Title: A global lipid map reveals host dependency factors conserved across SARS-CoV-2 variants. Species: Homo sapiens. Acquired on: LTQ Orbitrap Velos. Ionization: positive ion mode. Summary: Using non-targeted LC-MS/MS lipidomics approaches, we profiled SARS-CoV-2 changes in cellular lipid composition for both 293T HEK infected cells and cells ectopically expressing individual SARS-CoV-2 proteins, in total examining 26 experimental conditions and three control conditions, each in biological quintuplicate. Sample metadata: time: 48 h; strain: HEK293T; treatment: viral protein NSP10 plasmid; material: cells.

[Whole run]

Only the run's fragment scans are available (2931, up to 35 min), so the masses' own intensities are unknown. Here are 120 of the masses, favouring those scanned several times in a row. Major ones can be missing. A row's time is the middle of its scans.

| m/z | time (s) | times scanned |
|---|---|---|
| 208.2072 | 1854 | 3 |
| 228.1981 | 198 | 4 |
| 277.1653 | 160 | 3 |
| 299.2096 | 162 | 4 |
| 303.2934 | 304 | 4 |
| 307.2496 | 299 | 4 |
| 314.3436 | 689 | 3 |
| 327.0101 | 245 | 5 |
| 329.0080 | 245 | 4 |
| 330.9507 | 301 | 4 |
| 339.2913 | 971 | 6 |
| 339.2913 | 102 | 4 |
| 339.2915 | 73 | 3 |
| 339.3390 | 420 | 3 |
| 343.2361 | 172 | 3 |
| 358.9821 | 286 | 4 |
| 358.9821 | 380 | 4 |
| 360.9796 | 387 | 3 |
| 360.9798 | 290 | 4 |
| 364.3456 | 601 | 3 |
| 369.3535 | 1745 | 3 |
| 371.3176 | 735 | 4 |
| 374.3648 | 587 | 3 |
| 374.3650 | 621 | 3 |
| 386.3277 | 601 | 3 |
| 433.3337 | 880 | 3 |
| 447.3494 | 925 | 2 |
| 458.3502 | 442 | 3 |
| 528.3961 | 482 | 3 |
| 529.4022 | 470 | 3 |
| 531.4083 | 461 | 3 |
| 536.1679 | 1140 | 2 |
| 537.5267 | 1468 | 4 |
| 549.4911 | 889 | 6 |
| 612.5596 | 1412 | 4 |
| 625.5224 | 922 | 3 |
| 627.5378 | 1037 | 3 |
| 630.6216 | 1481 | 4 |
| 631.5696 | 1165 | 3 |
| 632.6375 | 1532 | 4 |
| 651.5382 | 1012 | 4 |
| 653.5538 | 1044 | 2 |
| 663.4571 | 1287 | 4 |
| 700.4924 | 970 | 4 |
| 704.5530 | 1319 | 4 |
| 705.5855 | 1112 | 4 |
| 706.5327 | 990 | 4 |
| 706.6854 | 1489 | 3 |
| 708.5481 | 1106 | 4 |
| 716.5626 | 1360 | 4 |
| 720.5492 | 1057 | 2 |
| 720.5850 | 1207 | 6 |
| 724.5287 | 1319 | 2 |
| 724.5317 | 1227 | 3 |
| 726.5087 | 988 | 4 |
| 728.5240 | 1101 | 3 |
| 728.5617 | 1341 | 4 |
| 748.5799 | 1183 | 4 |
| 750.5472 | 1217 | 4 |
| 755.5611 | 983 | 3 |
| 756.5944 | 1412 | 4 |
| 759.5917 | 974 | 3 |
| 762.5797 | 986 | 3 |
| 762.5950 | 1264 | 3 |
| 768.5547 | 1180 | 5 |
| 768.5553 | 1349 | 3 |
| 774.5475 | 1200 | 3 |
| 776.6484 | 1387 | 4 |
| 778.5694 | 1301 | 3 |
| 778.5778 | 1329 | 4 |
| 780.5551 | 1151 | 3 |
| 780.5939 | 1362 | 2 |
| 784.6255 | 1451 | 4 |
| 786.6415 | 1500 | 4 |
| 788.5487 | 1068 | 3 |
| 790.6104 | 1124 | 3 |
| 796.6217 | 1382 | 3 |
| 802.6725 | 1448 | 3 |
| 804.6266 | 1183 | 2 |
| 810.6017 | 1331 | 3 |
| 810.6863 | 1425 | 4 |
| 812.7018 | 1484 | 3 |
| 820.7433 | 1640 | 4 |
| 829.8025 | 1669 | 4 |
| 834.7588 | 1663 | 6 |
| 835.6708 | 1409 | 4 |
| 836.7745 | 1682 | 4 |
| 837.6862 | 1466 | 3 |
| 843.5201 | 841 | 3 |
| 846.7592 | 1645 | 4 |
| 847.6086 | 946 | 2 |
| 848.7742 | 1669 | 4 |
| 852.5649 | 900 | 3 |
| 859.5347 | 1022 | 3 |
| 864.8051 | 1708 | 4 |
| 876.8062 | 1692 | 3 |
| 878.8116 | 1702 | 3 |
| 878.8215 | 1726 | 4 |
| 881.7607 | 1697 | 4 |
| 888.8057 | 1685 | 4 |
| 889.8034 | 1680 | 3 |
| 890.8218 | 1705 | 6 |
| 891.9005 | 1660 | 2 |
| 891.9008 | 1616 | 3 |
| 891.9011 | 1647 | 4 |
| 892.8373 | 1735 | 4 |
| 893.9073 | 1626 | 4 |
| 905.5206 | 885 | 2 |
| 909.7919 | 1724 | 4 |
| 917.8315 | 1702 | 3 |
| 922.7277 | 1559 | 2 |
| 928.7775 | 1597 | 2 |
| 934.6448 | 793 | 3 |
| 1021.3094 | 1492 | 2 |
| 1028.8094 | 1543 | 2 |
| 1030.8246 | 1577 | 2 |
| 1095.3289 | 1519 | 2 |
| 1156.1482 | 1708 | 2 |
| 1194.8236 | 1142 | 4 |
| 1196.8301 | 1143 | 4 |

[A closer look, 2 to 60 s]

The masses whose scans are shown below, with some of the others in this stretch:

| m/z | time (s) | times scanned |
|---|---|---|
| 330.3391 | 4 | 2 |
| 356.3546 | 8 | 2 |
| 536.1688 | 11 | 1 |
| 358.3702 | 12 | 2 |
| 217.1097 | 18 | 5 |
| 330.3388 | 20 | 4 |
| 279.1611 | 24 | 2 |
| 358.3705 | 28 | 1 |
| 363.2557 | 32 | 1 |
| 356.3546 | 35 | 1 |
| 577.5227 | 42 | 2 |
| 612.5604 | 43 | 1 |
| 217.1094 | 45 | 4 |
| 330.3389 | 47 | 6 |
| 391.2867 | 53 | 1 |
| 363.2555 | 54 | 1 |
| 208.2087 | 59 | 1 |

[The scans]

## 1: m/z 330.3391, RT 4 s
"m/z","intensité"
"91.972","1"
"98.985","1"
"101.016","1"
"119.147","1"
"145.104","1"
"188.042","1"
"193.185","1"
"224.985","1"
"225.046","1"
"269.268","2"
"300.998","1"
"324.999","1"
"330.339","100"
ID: The ion is C20H44NO2+. This scan alone may not settle the call.

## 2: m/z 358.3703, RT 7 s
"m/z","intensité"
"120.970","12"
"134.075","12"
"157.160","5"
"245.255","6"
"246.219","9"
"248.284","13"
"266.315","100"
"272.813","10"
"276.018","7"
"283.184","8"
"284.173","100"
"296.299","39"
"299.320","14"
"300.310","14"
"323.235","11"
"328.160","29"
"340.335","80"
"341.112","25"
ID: Ion formula probably C22H48NO2+. Much of the strong signal is not assigned to this ion.

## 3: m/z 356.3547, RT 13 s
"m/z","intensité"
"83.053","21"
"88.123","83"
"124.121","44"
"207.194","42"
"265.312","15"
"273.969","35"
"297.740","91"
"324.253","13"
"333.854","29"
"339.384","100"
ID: Ion formula probably C22H46NO2+. Much of the strong signal is not assigned to this ion.

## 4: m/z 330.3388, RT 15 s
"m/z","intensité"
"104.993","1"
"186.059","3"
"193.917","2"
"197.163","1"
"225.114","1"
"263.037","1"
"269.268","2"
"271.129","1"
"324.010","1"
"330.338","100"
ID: Ion formula probably C20H44NO2+.

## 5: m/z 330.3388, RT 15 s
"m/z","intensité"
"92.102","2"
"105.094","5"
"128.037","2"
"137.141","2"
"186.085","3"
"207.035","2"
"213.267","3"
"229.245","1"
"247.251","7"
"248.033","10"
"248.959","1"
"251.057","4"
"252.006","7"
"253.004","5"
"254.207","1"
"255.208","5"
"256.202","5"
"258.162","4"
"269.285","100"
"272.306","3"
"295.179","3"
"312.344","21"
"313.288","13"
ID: The ion is C20H44NO2+. (p = 0.94).
Fragment ions: 269.285: C18H37O+ loss of C2H7NO

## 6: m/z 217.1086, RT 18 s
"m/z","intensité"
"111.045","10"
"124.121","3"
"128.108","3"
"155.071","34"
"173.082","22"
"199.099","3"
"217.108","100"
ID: Tentative formulas, best first: C10H17O5+, score 0.82. The first would be C10H16O5 as [M+H]+. Assuming C10H17O5+: assigned product ions: 173.082 C8H13O4+, 155.071 C8H11O3+, 111.045 C6H7O2+.

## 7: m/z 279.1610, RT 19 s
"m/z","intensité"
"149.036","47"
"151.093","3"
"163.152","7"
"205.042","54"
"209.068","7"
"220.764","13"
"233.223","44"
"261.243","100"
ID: Ion formula probably C16H23O4+. This scan alone may not settle the call. Much of the strong signal is not assigned to this ion.

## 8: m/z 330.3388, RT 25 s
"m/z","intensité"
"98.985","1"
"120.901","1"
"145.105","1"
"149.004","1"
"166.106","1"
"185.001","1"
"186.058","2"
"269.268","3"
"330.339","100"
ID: Ion formula probably C20H44NO2+.

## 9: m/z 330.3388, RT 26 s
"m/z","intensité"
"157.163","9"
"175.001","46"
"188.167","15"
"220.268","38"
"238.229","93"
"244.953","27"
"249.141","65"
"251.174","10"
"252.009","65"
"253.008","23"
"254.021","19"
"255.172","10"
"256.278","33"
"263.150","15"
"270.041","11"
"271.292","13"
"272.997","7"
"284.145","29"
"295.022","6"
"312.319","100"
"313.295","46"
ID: Ion formula probably C20H44NO2+. This scan alone may not settle the call. Much of the strong signal is not assigned to this ion.

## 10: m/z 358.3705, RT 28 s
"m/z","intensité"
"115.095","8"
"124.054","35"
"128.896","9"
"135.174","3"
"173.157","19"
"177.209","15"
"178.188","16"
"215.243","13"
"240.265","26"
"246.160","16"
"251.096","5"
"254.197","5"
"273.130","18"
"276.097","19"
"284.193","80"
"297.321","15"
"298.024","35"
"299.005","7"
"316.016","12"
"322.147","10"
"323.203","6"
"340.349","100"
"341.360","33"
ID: Ion formula probably C22H48NO2+. This scan alone may not settle the call. Much of the strong signal is not assigned to this ion.

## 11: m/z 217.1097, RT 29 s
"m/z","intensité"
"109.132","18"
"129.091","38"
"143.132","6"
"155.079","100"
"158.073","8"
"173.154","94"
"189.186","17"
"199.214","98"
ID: By mass alone: 158.073 C9H8N3+.

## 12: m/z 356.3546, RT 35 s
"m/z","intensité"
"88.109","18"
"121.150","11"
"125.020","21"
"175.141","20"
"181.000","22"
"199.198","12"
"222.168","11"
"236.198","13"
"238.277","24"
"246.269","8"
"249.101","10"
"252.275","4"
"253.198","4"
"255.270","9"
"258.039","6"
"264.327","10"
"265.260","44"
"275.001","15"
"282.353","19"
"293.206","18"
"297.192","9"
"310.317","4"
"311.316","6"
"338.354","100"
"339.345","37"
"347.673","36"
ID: Ion formula probably C22H46NO2+. Much of the strong signal is not assigned to this ion.

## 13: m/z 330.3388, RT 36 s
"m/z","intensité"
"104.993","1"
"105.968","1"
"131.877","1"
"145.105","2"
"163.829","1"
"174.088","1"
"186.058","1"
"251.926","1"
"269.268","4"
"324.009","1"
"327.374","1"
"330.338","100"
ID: Ion formula probably C20H44NO2+.

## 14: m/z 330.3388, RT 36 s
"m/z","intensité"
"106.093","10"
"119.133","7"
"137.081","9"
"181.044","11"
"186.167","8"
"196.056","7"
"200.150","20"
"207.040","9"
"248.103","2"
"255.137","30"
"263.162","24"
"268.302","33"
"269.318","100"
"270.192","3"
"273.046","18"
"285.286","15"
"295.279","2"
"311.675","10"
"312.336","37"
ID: Ion formula probably C20H44NO2+. Much of the strong signal is not assigned to this ion.

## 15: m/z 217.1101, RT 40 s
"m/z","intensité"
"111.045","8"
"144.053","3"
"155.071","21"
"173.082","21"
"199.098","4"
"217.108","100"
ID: By mass alone: 173.082 C8H13O4+.

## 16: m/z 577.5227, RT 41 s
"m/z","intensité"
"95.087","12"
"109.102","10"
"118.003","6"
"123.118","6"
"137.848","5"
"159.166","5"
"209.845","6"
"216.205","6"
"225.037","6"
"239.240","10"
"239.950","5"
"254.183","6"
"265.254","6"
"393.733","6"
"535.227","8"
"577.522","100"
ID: Ion formula probably C37H69O4+.

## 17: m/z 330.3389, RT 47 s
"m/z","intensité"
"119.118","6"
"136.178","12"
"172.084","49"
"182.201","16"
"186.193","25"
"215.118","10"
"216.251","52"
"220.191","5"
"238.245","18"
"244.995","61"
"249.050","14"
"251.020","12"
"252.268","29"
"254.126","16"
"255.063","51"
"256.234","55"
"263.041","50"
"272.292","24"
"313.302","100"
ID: Ion formula probably C20H44NO2+. This scan alone may not settle the call. Much of the strong signal is not assigned to this ion.

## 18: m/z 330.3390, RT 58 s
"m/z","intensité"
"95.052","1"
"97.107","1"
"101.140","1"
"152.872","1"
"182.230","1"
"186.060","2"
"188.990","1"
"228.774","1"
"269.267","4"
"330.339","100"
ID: The ion is C20H44NO2+. This scan alone may not settle the call.

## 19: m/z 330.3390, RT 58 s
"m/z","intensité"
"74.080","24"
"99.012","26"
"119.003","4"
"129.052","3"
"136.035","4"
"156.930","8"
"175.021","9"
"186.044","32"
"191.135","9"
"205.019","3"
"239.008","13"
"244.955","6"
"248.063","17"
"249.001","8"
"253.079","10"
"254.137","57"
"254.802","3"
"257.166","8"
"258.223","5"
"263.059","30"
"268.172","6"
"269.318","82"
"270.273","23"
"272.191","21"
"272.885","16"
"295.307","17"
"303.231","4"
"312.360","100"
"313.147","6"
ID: Ion formula probably C20H44NO2+. This scan alone may not settle the call. Much of the strong signal is not assigned to this ion.

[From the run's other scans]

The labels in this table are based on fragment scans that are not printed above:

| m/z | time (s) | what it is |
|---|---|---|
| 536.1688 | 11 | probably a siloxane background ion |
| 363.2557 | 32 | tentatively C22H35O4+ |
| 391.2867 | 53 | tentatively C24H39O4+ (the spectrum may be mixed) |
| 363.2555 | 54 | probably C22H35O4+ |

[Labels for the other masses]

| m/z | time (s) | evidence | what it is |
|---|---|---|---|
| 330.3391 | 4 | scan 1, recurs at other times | probably C20H44NO2+ (perhaps background, or a peak's tail) |
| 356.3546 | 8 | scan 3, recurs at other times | tentatively C22H46NO2+ (the spectrum may be mixed) (perhaps background, or a peak's tail) |
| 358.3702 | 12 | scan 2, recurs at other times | tentatively C22H48NO2+ (the spectrum may be mixed) (perhaps background, or a peak's tail) |
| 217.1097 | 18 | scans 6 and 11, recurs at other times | no label (perhaps background, or a peak's tail) |
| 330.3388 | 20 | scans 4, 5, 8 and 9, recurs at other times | tentatively C20H44NO2+ (perhaps background, or a peak's tail) |
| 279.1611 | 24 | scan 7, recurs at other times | tentatively C16H23O4+ (the spectrum may be mixed) (perhaps background, or a peak's tail) |
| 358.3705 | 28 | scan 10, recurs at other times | tentatively C22H48NO2+ (the spectrum may be mixed) (perhaps background, or a peak's tail) |
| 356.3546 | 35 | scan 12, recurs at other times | tentatively C22H46NO2+ (the spectrum may be mixed) (perhaps background, or a peak's tail) |
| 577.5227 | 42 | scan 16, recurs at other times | tentatively C37H69O4+ (perhaps background, or a peak's tail) |
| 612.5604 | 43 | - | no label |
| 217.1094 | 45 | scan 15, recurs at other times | no label (perhaps background, or a peak's tail) |
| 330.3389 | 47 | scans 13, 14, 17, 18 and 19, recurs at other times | tentatively C20H44NO2+ (perhaps background, or a peak's tail) |
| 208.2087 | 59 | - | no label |